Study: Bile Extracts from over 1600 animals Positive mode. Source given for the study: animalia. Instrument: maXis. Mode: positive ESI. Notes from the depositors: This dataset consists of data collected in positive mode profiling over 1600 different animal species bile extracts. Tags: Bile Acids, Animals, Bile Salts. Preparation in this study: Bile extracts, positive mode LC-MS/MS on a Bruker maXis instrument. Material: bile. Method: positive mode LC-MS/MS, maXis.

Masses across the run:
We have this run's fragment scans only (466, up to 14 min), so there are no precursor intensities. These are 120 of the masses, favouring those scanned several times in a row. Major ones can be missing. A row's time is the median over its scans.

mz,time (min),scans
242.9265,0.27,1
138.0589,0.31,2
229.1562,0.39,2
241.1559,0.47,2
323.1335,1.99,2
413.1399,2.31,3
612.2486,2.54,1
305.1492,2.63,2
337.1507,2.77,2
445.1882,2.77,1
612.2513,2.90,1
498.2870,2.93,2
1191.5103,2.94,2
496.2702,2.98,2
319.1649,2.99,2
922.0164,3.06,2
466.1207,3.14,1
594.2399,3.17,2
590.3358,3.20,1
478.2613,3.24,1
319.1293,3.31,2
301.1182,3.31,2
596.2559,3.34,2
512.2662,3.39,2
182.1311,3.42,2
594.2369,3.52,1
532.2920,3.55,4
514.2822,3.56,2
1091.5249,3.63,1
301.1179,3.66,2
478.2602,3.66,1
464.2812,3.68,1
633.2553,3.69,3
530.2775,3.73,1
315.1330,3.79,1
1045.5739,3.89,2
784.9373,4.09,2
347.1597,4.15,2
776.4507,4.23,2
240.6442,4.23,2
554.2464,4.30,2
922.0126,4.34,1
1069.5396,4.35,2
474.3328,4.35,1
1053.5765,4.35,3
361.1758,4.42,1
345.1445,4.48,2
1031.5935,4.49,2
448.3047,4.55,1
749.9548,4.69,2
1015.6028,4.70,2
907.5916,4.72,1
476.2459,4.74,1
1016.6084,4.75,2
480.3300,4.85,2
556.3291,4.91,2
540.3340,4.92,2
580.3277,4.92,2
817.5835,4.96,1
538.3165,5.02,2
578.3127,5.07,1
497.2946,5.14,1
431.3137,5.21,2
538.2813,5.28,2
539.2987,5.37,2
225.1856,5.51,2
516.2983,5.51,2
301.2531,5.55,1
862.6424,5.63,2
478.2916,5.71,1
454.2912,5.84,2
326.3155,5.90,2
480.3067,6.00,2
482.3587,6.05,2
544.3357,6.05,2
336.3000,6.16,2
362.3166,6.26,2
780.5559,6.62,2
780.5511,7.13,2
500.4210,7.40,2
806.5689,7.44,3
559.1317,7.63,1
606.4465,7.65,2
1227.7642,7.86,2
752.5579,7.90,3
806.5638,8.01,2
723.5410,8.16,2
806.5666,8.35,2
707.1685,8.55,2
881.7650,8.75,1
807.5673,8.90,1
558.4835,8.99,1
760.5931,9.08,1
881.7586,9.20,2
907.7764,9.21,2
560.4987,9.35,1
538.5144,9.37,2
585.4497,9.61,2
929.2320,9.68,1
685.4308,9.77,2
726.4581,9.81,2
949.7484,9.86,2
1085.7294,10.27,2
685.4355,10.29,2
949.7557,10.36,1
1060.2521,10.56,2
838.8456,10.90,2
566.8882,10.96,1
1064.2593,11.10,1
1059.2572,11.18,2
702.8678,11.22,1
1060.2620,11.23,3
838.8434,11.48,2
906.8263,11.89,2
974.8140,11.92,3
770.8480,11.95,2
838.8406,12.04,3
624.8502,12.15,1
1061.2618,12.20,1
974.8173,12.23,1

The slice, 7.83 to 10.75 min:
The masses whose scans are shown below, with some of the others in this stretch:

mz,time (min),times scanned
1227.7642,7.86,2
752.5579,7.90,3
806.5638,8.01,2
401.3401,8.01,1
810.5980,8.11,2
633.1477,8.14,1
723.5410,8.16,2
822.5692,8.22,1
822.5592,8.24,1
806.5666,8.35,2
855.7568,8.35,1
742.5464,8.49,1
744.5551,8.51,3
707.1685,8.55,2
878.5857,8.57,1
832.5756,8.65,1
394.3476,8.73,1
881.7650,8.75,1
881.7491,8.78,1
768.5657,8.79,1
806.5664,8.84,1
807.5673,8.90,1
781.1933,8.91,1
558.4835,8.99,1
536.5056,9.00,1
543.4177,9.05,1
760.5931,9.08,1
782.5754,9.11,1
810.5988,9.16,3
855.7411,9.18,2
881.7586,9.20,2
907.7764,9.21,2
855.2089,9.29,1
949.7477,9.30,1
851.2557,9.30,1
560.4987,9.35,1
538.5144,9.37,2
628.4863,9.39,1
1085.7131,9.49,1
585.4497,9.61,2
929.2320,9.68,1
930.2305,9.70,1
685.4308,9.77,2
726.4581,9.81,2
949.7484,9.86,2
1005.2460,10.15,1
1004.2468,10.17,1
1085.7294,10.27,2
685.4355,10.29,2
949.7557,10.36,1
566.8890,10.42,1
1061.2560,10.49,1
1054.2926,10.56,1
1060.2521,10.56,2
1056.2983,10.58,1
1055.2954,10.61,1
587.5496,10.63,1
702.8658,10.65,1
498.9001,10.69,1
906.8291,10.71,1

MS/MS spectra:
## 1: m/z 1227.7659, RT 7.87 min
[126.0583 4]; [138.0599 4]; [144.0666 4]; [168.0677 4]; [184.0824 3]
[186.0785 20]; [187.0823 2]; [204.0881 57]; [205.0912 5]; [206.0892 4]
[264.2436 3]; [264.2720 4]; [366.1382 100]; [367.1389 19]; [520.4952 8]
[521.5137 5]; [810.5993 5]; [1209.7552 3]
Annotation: Tentatively CCCCCCCCCCCCCC=CC(O)C(COC1OC(CO)C(OC2OC(CO)C(OC3OC(CO)C(O)C(O)C3NC(C)=O)C(OC3OC(CO)C(O)C(O)C3O)C2O)C(O)C1O)NC(=O)CCCCCCCCCCCCCCC or a related isomer (C60H110N2O23, [M+H]+). This scan alone may not settle the call. Estimated probability 0.51.
Fragment ions: 204.0881 C8H14NO5+; 366.1382 C14H24NO10+

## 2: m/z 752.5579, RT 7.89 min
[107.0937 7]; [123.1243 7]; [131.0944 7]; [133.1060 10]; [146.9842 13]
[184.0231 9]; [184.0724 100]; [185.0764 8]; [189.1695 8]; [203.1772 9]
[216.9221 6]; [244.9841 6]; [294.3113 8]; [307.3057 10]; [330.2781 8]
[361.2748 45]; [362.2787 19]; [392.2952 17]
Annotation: Ion C43H79NO7P+, likely [M+H]+ of C43H78NO7P; structure open. Estimated probability 0.76.
Fragment ions: 146.9842 C4H4O4P+; 184.0724 C5H15NO4P+; 203.1772 C15H23+; 244.9841 C8H6O7P+; 330.2781 C22H36NO+; 361.2748 C23H37O3+

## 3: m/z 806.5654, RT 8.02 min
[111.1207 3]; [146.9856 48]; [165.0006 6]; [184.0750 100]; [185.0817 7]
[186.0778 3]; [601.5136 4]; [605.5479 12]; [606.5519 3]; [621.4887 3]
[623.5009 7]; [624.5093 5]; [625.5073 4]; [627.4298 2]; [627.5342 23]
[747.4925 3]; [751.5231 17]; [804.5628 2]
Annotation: Ion C46H81NO8P+, likely [M+H]+ of C46H80NO8P; structure open. Estimated probability 0.84. Class: Glycerophospholipids.
Fragment ions: 146.9856 C4H4O4P+; 185.0817 C9H13O4+; 605.5479 C39H73O4+; 627.5342 C41H71O4+; 751.5231 C43H76O8P+

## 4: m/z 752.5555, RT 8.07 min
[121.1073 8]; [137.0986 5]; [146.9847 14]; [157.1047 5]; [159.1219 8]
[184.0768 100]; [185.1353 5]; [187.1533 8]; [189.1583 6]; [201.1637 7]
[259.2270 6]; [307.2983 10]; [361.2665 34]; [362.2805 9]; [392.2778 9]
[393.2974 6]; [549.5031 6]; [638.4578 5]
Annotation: Tentative composition C43H79NO7P+.
Fragment ions: 146.9847 C4H4O4P+; 184.0768 C12H10NO+; 201.1637 C15H21+; 259.2270 C15H31O3+; 307.2983 C21H39O+; 392.2778 C23H38NO4+; 393.2974 C24H41O4+; 638.4578 C36H65NO6P+

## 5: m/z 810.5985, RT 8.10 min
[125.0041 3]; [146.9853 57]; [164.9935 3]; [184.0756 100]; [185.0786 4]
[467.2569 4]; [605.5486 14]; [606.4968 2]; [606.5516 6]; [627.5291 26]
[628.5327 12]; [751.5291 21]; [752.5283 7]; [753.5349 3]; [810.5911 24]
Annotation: Probably PC 38:4, C46H84NO8P, as [M+H]+. This scan alone may not settle the call. Estimated probability 0.82.
Fragment ions: 146.9853 C4H4O4P+; 184.0756 C12H10NO+; 467.2569 C25H40O6P+; 605.5486 C39H73O4+; 751.5291 C43H76O8P+; 752.5283 C42H75NO8P+

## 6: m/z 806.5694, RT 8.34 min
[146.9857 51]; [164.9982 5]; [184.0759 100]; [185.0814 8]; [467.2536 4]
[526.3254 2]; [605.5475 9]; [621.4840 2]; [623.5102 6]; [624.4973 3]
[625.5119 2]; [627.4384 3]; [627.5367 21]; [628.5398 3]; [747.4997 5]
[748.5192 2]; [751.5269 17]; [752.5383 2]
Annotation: Ion C46H81NO8P+, likely [M+H]+ of C46H80NO8P; structure open. Estimated probability 0.84. Class: Glycerophospholipids.
Fragment ions: 146.9857 C4H4O4P+; 184.0759 C12H10NO+; 467.2536 C25H40O6P+; 627.5367 C41H71O4+; 747.4997 C43H72O8P+; 751.5269 C43H76O8P+

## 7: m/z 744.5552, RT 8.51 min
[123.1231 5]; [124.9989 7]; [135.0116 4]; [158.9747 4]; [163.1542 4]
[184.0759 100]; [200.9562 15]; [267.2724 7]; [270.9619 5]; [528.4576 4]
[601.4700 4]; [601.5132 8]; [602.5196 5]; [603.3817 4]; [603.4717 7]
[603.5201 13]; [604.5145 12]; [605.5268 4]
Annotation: Ion C41H79NO8P+, likely [M+H]+ of C41H78NO8P; structure open. Estimated probability 0.90. Class: Glycerophospholipids.
Fragment ions: 124.9989 C2H6O4P+; 184.0759 C12H10NO+; 603.4717 C34H68O6P+

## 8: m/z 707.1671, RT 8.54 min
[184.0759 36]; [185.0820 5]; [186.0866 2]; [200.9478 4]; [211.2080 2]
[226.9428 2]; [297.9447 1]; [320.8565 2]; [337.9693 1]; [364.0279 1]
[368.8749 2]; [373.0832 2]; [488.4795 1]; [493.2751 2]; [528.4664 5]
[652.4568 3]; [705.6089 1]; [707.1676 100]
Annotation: Reads as siloxane background ion. This scan alone may not settle the call. Estimated probability 0.93.

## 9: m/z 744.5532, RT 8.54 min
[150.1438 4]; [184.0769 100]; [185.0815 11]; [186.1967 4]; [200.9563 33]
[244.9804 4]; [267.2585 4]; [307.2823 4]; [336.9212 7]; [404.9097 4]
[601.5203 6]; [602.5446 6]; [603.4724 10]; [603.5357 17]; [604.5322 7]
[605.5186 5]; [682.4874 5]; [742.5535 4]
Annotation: Tentative composition C41H79NO8P+. Estimated probability 0.88. Class: Glycerophospholipids.
Fragment ions: 184.0769 C12H10NO+; 601.5203 C39H69O4+; 603.4724 C34H68O6P+; 603.5357 C39H71O4+; 604.5322 C38H70NO4+; 605.5186 C38H69O5+

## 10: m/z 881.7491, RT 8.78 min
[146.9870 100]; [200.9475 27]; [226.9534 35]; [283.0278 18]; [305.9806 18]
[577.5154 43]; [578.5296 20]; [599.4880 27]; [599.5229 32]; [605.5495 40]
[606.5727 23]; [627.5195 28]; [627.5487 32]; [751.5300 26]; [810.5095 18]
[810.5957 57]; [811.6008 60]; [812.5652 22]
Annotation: Tentative composition C57H101O6+. This scan alone may not settle the call. Much of the strong signal is not assigned to this ion.

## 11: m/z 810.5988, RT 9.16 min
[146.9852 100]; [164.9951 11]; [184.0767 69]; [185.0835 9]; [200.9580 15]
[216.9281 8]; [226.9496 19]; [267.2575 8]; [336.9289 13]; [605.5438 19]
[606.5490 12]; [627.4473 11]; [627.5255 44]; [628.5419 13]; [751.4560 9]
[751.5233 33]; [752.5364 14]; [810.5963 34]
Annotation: Ion C46H85NO8P+, likely [M+H]+ of C46H84NO8P; structure open. Estimated probability 0.84.
Fragment ions: 146.9852 C4H4O4P+; 164.9951 C4H6O5P+; 184.0767 C12H10NO+; 751.5233 C43H76O8P+; 810.5963 C46H85NO8P+ precursor

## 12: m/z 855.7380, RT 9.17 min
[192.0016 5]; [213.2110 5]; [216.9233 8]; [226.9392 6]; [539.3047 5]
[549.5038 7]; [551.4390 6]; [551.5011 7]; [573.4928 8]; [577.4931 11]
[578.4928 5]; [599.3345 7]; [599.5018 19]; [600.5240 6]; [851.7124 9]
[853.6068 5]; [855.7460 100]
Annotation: Tentative composition C55H99O6+. This scan alone may not settle the call.

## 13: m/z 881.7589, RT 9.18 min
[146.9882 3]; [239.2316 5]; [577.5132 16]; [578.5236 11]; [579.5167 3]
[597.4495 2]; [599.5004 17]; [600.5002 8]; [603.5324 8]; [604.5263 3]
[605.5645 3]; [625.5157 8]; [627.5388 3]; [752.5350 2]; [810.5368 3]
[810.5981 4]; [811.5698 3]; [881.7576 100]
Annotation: Ion C57H101O6+, likely [M+H]+ of C57H100O6; structure open. Estimated probability 0.76. Class: Glycerolipids.
Fragment ions: 577.5132 C37H69O4+; 597.4495 C38H61O5+; 599.5004 C39H67O4+; 603.5324 C39H71O4+; 605.5645 C43H73O+; 625.5157 C41H69O4+; 627.5388 C41H71O4+; 881.7576 C57H101O6+ precursor

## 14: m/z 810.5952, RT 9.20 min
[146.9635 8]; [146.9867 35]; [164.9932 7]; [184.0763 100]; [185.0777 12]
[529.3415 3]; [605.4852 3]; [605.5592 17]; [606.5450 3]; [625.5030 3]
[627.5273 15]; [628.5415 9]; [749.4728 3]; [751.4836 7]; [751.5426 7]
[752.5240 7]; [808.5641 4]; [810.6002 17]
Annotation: Probably PC 38:4, C46H84NO8P, as [M+H]+. This scan alone may not settle the call. Estimated probability 0.85.
Fragment ions: 164.9932 C4H6O5P+; 184.0763 C12H10NO+; 752.5240 C42H75NO8P+; 810.6002 C46H85NO8P+ precursor

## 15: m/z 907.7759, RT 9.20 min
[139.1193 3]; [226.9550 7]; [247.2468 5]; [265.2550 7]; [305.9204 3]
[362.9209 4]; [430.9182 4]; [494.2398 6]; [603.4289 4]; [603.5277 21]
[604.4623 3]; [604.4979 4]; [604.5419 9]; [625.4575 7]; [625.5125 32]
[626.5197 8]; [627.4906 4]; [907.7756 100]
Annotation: Ion C57H104NaO6+, likely [M+Na]+ of C57H104O6; structure open. Estimated probability 0.76. Class: Glycerolipids.
Fragment ions: 265.2550 C18H33O+; 907.7756 C57H104NaO6+ precursor

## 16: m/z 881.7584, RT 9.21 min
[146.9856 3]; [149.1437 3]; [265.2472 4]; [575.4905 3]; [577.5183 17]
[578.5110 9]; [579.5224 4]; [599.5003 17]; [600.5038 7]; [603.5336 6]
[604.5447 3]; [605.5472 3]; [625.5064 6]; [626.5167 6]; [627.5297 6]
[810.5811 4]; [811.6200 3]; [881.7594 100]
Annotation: Tentative composition C57H101O6+.
Fragment ions: 577.5183 C37H69O4+; 599.5003 C39H67O4+; 603.5336 C39H71O4+; 605.5472 C39H73O4+; 627.5297 C41H71O4+; 881.7594 C57H101O6+ precursor

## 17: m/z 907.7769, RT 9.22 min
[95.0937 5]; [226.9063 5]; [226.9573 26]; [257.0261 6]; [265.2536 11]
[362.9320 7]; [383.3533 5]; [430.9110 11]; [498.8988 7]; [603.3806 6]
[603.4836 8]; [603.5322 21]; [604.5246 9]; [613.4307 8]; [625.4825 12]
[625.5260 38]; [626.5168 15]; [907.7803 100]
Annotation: Tentative composition C59H103O6+.

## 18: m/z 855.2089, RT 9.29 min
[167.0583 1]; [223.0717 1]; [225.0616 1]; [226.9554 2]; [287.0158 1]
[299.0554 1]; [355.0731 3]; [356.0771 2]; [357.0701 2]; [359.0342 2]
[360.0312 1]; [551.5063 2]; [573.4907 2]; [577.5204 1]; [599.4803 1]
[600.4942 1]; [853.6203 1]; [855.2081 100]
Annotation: Tentative composition C42H40NaO18+. This scan alone may not settle the call.

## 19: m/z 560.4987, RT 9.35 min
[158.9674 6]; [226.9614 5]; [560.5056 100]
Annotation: Reads as inorganic or metal-containing ion. Estimated probability 0.80.

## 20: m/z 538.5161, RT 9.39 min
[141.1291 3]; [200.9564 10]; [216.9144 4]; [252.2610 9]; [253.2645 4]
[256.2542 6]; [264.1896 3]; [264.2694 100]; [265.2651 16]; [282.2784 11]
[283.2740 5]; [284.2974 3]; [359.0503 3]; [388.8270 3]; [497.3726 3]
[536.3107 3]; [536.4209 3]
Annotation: Probably Cer 34:1;O2, C34H67NO3, as [M+H]+. This scan alone may not settle the call. Estimated probability 0.72.
Fragment ions: 264.2694 C18H34N+; 282.2784 C18H36NO+

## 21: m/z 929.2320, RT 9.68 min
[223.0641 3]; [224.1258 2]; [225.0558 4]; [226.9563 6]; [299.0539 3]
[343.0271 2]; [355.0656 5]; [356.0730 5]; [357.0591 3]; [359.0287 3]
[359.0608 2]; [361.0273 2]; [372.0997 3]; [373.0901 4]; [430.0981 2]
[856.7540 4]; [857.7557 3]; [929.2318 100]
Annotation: Reads as siloxane background ion. This scan alone may not settle the call. Estimated probability 0.93.

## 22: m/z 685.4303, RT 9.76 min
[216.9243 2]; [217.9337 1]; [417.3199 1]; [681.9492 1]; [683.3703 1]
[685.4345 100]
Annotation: Tentative composition C42H63NaO4P+. Another ion of the same compound would help confirm this.

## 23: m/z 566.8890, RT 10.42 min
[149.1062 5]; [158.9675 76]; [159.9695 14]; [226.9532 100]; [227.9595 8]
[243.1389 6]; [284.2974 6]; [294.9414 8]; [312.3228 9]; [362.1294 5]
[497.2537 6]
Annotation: Reads as salt cluster ion. Estimated probability 0.80.

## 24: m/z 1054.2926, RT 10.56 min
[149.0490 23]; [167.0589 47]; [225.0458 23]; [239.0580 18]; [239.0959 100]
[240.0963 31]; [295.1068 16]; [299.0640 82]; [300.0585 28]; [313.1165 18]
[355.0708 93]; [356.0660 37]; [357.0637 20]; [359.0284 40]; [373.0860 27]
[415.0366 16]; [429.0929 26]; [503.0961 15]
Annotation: Reads as siloxane background ion. Estimated probability 0.95.

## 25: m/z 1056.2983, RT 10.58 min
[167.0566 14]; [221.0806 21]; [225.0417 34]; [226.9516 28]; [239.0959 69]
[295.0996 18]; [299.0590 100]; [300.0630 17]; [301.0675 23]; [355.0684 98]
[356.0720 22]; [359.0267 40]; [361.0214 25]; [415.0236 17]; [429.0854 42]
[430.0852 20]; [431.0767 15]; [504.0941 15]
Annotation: Reads as siloxane background ion. Estimated probability 0.95.

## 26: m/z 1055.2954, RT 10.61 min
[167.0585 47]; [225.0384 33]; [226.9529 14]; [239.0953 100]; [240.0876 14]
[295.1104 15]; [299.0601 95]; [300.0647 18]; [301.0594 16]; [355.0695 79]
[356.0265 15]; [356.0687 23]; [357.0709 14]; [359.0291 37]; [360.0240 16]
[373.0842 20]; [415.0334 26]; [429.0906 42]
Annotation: Reads as siloxane background ion. Estimated probability 0.95.

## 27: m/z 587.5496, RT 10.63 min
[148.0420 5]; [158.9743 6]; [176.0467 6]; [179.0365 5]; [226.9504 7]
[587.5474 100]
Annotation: Reads as inorganic or metal-containing ion. This scan alone may not settle the call. Estimated probability 0.78.

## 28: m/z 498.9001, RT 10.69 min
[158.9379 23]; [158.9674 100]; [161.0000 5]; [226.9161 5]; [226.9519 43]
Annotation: Reads as salt cluster ion. This scan alone may not settle the call. Estimated probability 0.77.

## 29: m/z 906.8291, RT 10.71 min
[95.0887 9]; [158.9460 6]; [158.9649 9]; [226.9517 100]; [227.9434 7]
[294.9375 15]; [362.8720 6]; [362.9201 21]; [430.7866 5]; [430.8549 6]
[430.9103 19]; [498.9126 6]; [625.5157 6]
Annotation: Reads as salt cluster ion. This scan alone may not settle the call. Estimated probability 0.79.

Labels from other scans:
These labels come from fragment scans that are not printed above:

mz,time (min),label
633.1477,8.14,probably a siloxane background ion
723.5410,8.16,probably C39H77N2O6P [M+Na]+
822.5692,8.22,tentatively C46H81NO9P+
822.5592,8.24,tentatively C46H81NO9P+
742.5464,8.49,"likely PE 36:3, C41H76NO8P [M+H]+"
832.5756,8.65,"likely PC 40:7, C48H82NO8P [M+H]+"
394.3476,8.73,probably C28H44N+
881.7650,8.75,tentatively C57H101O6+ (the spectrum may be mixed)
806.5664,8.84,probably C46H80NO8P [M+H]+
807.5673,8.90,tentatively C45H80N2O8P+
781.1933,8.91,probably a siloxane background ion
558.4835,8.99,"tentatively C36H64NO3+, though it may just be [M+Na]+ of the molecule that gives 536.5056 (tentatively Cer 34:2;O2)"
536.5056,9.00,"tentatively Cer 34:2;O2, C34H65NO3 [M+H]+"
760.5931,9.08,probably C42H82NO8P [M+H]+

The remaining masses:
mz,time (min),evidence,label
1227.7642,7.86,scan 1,"tentatively CCCCCCCCCCCCCC=CC(O)C(COC1OC(CO)C(OC2OC(CO)C(OC3OC(CO)C(O)C(O)C3NC(C)=O)C(OC3OC(CO)C(O)C(O)C3O)C2O)C(O)C1O)NC(=O)CCCCCCCCCCCCCCC or an isomer, C60H110N2O23 [M+H]+"
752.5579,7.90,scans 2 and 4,probably C43H78NO7P [M+H]+
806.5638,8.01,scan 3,probably C46H80NO8P [M+H]+
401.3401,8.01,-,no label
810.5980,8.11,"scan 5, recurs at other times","likely PC 38:4, C46H84NO8P [M+H]+ (perhaps background, or a peak's tail)"
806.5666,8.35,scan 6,probably C46H80NO8P [M+H]+
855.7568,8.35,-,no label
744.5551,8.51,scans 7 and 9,probably C41H78NO8P [M+H]+
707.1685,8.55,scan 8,probably a siloxane background ion
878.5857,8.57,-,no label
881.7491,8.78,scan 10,tentatively C57H101O6+ (the spectrum may be mixed)
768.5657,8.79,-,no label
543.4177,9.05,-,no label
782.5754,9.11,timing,probably [M+Na]+ of the molecule that gives 760.5931 (C42H82NO8P)
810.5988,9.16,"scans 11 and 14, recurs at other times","likely PC 38:4, C46H84NO8P [M+H]+ (perhaps background, or a peak's tail)"
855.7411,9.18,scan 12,tentatively C55H99O6+
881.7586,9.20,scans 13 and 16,probably C57H100O6 [M+H]+
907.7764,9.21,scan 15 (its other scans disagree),probably C57H104O6 [M+Na]+
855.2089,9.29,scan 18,tentatively C42H40NaO18+
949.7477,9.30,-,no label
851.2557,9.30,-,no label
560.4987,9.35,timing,probably [M+Na]+ of the molecule that gives 538.5144 (likely Cer 34:1;O2)
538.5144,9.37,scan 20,"likely Cer 34:1;O2, C34H67NO3 [M+H]+"
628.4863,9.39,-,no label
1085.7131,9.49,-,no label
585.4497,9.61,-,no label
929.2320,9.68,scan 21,probably a siloxane background ion
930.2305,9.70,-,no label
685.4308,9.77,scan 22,tentatively C42H63NaO4P+
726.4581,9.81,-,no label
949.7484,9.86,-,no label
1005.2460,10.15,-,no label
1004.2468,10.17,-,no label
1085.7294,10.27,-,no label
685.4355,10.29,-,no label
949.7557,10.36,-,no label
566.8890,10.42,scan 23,probably a salt cluster ion
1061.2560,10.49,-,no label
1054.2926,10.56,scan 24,probably a siloxane background ion
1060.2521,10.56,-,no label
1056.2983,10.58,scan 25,probably a siloxane background ion
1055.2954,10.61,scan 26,probably a siloxane background ion
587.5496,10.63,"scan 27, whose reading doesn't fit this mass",no label
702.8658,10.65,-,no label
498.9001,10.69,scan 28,probably a salt cluster ion
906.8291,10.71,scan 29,probably a salt cluster ion

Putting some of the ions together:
- At 9.08 min, 2 masses probably come from one molecule, C42H82NO8P: 760.5931 [M+H]+ and 782.5754 [M+Na]+.
- At 9.37 min, 2 masses probably come from one molecule, likely Cer 34:1;O2 (C34H67NO3): 538.5144 [M+H]+ and 560.4987 [M+Na]+.